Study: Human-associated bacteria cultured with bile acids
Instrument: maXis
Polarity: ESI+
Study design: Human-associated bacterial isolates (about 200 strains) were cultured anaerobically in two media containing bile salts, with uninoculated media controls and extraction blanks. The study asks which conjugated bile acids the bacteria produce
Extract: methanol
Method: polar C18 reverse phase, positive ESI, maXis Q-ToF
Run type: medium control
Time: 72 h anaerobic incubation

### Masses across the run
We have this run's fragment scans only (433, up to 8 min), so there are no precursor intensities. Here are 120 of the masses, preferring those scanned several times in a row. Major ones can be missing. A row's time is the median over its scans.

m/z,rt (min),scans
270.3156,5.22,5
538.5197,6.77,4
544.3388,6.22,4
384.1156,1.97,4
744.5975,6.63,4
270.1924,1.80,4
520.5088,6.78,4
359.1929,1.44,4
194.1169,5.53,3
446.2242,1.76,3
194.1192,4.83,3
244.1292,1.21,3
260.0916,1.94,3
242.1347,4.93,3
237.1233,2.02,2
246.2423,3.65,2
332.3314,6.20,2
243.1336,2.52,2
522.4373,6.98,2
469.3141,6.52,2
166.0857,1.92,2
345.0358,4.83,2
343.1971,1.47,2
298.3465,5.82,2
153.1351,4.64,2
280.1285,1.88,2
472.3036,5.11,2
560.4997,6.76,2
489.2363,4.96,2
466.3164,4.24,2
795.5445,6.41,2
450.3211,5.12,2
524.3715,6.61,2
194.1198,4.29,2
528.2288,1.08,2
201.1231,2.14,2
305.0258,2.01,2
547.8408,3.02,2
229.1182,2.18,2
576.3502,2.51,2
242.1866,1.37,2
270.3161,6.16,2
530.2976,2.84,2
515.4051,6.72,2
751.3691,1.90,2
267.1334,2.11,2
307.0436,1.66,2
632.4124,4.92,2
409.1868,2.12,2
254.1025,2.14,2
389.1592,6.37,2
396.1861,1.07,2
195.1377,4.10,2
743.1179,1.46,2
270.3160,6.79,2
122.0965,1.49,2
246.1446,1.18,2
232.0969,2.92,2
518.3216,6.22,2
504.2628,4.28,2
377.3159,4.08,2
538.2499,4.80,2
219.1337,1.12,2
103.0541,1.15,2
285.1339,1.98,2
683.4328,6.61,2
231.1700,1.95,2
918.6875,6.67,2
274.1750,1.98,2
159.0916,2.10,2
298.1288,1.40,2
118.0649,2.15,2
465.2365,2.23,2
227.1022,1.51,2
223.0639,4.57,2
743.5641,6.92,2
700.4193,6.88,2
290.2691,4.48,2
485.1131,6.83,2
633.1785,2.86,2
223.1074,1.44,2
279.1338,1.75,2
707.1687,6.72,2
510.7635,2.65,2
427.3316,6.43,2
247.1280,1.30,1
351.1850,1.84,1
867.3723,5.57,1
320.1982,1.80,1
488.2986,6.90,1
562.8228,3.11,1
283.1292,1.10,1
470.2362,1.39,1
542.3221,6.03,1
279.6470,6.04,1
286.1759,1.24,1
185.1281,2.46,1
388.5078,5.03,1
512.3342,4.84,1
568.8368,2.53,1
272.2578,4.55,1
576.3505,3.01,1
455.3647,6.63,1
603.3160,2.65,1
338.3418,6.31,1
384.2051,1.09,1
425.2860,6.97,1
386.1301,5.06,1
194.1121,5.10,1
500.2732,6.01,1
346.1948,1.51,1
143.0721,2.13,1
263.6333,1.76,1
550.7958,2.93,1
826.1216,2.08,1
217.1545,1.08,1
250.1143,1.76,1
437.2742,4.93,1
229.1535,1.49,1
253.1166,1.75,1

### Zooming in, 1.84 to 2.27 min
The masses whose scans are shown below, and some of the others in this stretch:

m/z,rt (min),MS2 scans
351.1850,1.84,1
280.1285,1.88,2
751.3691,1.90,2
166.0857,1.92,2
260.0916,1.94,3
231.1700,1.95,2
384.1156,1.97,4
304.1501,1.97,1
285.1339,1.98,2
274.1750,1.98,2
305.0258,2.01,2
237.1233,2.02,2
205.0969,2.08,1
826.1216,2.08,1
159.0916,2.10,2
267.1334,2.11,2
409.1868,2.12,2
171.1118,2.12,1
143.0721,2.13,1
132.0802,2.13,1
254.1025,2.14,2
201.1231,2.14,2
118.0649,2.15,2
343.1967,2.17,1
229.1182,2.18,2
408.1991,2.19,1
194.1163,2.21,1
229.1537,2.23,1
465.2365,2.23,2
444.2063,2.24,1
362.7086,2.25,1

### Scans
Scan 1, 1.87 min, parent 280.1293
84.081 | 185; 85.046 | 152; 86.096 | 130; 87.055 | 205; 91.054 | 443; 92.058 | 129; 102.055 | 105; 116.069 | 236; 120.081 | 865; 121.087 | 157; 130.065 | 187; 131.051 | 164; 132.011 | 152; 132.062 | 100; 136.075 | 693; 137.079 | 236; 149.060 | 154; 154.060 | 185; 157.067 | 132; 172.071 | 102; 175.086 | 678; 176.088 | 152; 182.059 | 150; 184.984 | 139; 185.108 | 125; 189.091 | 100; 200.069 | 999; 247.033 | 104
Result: Best ion formula, uncertain: C13H18N3O4+. Class: Carboxylic acids and derivatives.
Peak assignments: 84.081 C5H10N+; 86.096 C5H12N+; 87.055 C3H7N2O+; 91.054 C7H7+; 102.055 C4H8NO2+; 120.081 C8H10N+; 130.065 C9H8N+; 136.075 C8H10NO+; 149.060 C9H9O2+; 172.071 C6H10N3O3+; 175.086 C10H11N2O+; 182.059 C12H8NO+; 185.108 C12H13N2+ (CH5NO4 lost); 189.091 C12H13O2+ (CH5N3O2 lost)

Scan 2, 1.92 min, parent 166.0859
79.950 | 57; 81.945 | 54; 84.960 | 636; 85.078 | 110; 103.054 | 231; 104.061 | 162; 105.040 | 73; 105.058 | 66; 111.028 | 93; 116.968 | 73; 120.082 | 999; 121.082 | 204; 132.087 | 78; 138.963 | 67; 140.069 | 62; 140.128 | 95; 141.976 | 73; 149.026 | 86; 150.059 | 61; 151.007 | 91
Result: Composition C9H12NO2+; not identified further. A better scan would help confirm this.

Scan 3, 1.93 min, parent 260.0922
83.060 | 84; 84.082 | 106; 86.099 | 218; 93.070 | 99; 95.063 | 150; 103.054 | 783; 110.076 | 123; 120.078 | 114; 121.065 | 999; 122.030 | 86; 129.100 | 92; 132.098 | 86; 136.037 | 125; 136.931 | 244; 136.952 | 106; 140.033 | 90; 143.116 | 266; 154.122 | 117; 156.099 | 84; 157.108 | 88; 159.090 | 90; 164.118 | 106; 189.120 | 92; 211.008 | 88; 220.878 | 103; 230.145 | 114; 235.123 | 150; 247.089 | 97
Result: Best ion formula, uncertain: C14H14NO4+. Much of the strong signal is not assigned to this ion.

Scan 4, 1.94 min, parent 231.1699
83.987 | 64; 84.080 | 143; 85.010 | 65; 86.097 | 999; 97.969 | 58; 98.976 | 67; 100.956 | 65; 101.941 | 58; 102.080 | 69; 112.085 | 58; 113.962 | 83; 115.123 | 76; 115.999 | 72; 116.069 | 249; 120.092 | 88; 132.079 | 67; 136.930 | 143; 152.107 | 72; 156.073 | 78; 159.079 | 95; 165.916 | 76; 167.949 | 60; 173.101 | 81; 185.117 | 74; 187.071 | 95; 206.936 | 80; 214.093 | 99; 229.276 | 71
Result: C11H23N2O3+; most likely C11H22N2O3 as [M+H]+. No structure assigned. Class: Carboxylic acids and derivatives.
Peak assignments: 86.097 C5H12N+; 115.123 C6H15N2+; 152.107 C9H14NO+; 185.117 C10H17O3+ (CH6N2 lost)

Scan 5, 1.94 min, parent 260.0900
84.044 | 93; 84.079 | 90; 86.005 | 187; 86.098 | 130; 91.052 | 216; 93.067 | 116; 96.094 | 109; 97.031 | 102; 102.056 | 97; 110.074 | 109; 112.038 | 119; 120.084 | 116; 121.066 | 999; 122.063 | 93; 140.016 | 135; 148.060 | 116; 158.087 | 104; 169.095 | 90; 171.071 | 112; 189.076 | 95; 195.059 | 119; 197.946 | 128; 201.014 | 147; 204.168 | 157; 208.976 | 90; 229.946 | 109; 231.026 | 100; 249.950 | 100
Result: Best ion formula, uncertain: C14H14NO4+. A better scan would help confirm this. Much of the strong signal is not assigned to this ion.

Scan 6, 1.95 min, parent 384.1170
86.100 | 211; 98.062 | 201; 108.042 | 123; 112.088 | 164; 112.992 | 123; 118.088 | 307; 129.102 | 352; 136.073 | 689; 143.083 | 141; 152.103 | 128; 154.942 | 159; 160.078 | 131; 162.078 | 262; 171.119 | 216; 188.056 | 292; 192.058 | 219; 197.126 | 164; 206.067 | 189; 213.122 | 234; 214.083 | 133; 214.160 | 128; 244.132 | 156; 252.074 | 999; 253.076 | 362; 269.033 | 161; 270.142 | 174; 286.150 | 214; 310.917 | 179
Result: Composition C14H18N5O8+; not identified further. A better scan would help confirm this.

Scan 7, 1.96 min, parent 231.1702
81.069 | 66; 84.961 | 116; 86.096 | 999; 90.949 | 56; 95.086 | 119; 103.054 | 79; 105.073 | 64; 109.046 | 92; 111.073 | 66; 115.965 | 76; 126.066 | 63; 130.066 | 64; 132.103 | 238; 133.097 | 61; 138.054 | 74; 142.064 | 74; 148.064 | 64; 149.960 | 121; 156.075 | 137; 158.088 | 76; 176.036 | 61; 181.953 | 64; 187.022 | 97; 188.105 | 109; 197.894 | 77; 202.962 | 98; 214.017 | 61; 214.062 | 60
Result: C11H23N2O3+; most likely C11H22N2O3 as [M+H]+. No structure assigned. Class: Carboxylic acids and derivatives.
Candidates for C11H22N2O3 [M+H]+, with the chance of each: 2-(butylcarbamoylamino)-4-methylpentanoic acid, CCCCNC(=O)NC(CC(C)C)C(=O)O: 0.21; not listed: 0.79
Peak assignments: 81.069 C6H9+; 86.096 C5H12N+; 95.086 C7H11+; 103.054 C8H7+; 133.097 C5H13N2O2+ (C6H10O lost)

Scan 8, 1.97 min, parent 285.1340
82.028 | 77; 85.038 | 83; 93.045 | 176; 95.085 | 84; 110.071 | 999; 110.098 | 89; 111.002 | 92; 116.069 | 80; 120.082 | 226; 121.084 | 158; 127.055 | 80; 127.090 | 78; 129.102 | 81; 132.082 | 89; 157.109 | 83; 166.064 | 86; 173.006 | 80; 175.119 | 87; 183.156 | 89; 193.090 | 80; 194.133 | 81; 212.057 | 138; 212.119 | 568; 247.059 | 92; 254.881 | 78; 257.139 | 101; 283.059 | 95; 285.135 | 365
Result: C15H17N4O2+; most likely C15H16N4O2 as [M+H]+. No structure assigned. A better scan would help confirm this.
Candidates for C15H16N4O2 [M+H]+, with the chance of each: CYCLO(-HIS-PHE), O=C1NC(Cc2cnc[nH]2)C(=O)NC1Cc1ccccc1: 0.25; not listed: 0.75
Peak assignments: 82.028 C4H4NO+; 93.045 C5H5N2+; 95.085 C7H11+; 110.071 C5H8N3+; 127.055 C10H7+; 132.082 C9H10N+; 212.057 C12H8N2O2+•; 212.119 C13H14N3+ (C2H3NO2 lost); 257.139 C14H17N4O+ (CO lost); 285.135 C15H17N4O2+ (precursor)

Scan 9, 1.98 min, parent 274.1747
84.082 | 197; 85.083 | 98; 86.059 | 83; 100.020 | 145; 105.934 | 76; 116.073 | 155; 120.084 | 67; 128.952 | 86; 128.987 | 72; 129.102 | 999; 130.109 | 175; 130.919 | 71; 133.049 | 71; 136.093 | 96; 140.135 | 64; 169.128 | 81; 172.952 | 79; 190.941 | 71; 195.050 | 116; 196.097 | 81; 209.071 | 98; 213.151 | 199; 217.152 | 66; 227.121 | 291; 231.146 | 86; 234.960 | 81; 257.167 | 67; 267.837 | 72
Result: Best ion formula, uncertain: C12H24N3O4+. A better scan would help confirm this.
Candidates for C12H23N3O4 [M+H]+, with the chance of each: Gly-Val-Val, CC(C)C(NC(=O)C(NC(=O)CN)C(C)C)C(=O)O: 0.15; not listed: 0.85
Peak assignments: 129.102 C6H13N2O+; 133.049 C5H9O4+; 196.097 C10H14NO3+

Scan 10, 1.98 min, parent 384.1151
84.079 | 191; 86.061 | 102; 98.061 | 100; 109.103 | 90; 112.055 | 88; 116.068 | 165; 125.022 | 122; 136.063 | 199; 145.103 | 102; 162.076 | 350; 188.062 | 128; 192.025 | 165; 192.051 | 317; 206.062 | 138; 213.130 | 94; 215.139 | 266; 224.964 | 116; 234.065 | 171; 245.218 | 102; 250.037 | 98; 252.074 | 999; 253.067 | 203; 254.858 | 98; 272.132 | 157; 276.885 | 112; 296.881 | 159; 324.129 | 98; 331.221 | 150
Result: [M+H]+ of C14H17N5O8; best candidate, uncertain: S-N6-succinyladenosine, O=C(O)CC(Nc1ncnc2c1ncn2C1OC(CO)C(O)C1O)C(=O)O.
Candidates for C14H17N5O8 [M+H]+, with the chance of each: S-N6-succinyladenosine, O=C(O)CC(Nc1ncnc2c1ncn2C1OC(CO)C(O)C1O)C(=O)O: 0.53; not listed: 0.47
Peak assignments: 98.061 C5H8NO+; 125.022 C4H3N3O2+•; 136.063 C7H8N2O+•; 192.025 C4H6N3O6+; 252.074 C11H12N2O5+•; 253.067 C7H13N2O8+

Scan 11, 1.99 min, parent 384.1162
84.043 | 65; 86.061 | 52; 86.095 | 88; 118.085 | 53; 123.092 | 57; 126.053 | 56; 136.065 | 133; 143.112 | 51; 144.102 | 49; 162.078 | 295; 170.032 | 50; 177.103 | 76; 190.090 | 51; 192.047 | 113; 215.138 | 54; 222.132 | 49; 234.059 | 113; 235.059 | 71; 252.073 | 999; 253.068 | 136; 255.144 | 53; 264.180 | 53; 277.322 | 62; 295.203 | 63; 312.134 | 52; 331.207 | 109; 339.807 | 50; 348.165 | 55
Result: Tentatively S-N6-succinyladenosine, O=C(O)CC(Nc1ncnc2c1ncn2C1OC(CO)C(O)C1O)C(=O)O or a related isomer (C14H17N5O8, [M+H]+).
Candidates for C14H17N5O8 [M+H]+, with the chance of each: S-N6-succinyladenosine, O=C(O)CC(Nc1ncnc2c1ncn2C1OC(CO)C(O)C1O)C(=O)O: 0.47; not listed: 0.53
Peak assignments: 118.085 C5H12NO2+; 123.092 C7H11N2+; 144.102 C7H14NO2+; 162.078 C7H8N5+; 177.103 C10H13N2O+; 234.059 C6H10N4O6+•; 252.073 C9H10N5O4+; 253.068 C10H11N3O5+•

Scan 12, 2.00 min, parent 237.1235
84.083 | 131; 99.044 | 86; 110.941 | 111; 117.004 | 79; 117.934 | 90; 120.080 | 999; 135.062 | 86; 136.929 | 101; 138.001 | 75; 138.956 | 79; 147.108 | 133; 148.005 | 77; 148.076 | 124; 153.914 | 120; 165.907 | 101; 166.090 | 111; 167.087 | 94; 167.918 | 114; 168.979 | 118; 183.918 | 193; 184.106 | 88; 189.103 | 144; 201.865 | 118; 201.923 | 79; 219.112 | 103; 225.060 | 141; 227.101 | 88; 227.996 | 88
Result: Best ion formula, uncertain: C12H17N2O3+. Much of the strong signal is not assigned to this ion.

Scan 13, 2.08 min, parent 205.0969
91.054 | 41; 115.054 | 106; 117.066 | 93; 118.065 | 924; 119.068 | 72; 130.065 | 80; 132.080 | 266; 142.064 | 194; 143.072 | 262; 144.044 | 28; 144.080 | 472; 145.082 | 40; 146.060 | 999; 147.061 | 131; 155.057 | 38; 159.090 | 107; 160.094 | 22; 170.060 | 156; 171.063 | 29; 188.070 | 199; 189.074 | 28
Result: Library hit: Tryptophan; C11H12N2O2; [M+H]+; NC(Cc1c[nH]c2ccccc12)C(=O)O. A positional isomer or stereoisomer could give the same spectrum. (Organoheterocyclic compounds / Indoles and derivatives).
Peak assignments: 91.054 C7H7+; 115.054 C9H7+ (C2H6N2O2 lost); 117.066 C4H9N2O2+ (C7H4 lost); 118.065 C8H8N+ (C3H5NO2 lost); 130.065 C9H8N+ indolylmethyl (quinolinium); 132.080 C9H10N+ (C2H3NO2 lost); 142.064 C10H8N+ (CH5NO2 lost); 143.072 C10H9N+•; 144.044 C9H6NO+ (C2H7NO lost); 144.080 C10H10N+ (CH3NO2 lost); 146.060 C9H8NO+ (C2H5NO lost); 170.060 C11H8NO+ (H2O + NH3 lost); 188.070 C11H10NO2+ (NH3 lost)

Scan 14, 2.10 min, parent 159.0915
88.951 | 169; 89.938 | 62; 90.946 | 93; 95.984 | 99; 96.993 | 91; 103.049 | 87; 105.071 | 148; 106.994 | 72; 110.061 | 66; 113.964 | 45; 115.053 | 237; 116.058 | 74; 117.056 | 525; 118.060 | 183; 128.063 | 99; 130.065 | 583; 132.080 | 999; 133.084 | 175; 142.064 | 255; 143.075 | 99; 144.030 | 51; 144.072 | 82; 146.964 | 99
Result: Composition C10H11N2+; not identified further. A better scan would help confirm this.

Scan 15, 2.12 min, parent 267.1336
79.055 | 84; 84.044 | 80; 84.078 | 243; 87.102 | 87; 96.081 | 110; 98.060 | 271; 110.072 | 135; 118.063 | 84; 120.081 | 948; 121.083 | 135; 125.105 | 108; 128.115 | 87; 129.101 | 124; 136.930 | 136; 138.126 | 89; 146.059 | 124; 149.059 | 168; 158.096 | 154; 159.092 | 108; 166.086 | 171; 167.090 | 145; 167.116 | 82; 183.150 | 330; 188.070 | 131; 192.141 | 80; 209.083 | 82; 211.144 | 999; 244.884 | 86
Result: C13H19N2O4+; most likely C13H18N2O4 as [M+H]+. No structure assigned. Class: Carboxylic acids and derivatives. A better scan would help confirm this.
Peak assignments: 79.055 C6H7+; 84.044 C4H6NO+; 96.081 C6H10N+; 98.060 C5H8NO+; 120.081 C8H10N+; 146.059 C9H8NO+; 149.059 C9H9O2+; 158.096 C11H12N+; 159.092 C10H11N2+; 166.086 C9H12NO2+; 183.150 C10H19N2O+ (C3O3 lost); 188.070 C11H10NO2+; 211.144 C11H19N2O2+ (C2O2 lost)

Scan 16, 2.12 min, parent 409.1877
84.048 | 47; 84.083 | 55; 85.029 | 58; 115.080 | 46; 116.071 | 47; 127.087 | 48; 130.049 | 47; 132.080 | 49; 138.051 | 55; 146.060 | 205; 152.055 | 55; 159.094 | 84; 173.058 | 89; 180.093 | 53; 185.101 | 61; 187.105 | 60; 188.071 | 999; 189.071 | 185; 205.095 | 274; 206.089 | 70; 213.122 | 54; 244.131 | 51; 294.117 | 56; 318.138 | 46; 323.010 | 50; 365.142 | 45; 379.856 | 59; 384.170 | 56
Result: Elutes with scan 13, and together they fit one molecule, C11H12N2O2, as [M+H]+ there and [2M+H]+ here. So this ion is probably C22H25N4O4+.
Peak assignments: 85.029 C4H5O2+; 116.071 C5H10NO2+; 127.087 C6H11N2O+; 130.049 C5H8NO3+; 132.080 C9H10N+; 146.060 C9H8NO+; 188.071 C11H10NO2+

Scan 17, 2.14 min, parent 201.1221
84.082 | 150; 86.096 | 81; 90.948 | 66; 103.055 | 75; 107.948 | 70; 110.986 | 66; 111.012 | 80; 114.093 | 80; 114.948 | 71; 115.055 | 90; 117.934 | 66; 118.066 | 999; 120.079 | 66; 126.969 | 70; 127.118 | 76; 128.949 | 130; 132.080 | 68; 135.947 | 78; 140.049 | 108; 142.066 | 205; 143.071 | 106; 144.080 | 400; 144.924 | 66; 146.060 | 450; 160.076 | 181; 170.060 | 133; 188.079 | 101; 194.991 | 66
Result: Best ion formula, uncertain: C9H17N2O3+. A better scan would help confirm this. Much of the strong signal is not assigned to this ion.

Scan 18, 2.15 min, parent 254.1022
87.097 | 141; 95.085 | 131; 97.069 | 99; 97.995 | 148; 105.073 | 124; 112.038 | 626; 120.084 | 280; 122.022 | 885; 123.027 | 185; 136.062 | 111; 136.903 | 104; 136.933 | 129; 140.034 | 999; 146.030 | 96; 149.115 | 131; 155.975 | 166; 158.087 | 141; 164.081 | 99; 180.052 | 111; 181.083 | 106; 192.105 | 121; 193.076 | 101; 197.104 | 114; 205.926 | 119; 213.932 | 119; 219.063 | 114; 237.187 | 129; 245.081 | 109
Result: Best ion formula, uncertain: C12H16NO5+.

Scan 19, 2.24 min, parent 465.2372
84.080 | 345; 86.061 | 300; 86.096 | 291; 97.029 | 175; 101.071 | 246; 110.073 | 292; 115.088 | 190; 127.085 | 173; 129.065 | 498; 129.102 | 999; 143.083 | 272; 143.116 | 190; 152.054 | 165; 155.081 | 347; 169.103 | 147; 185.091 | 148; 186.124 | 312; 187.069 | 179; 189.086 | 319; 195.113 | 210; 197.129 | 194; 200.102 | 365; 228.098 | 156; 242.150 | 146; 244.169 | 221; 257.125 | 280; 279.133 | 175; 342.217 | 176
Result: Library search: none. No formula scored well. Fragments with one fitting formula: 129.065 C5H9N2O2+, 101.071 C4H9N2O+, 97.029 C5H5O2+, 86.096 C5H12N+, 84.080 C5H10N+. Possible markers: 86.096 (leucine or isoleucine immonium), 84.080 (lysine or pipecolate immonium).

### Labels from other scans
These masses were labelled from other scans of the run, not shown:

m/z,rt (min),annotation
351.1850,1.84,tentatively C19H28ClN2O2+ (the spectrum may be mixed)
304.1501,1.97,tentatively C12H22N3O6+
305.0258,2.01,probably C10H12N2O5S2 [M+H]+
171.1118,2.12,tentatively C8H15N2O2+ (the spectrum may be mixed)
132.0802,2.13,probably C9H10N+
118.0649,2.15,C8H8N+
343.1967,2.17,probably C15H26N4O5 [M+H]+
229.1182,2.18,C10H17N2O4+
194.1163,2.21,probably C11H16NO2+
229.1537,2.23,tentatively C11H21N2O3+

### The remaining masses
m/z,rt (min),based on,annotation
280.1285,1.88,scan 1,tentatively C13H18N3O4+
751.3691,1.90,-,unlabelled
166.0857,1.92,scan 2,probably C9H12NO2+
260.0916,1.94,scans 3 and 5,tentatively C14H14NO4+ (the spectrum may be mixed)
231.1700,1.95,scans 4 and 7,probably C11H22N2O3 [M+H]+
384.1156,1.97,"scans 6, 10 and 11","tentatively S-N6-succinyladenosine, C14H17N5O8 [M+H]+"
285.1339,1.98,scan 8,probably C15H16N4O2 [M+H]+
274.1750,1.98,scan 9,tentatively C12H24N3O4+
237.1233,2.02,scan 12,tentatively C12H17N2O3+ (the spectrum may be mixed)
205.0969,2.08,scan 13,"putatively Tryptophan, C11H12N2O2 [M+H]+"
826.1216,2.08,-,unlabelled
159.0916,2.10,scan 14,probably C10H11N2+
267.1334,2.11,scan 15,probably C13H18N2O4 [M+H]+
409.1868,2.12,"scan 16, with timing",probably [2M+H]+ of the molecule that gives 205.0969 (putatively Tryptophan)
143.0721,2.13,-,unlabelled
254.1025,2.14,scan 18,tentatively C12H16NO5+
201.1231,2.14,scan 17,tentatively C9H17N2O3+ (the spectrum may be mixed)
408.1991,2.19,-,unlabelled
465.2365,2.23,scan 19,unlabelled
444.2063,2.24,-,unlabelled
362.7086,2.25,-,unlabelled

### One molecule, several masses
- At 2.08 min, 2 masses probably come from one molecule, putatively Tryptophan (C11H12N2O2): 205.0969 [M+H]+ and 409.1868 [2M+H]+.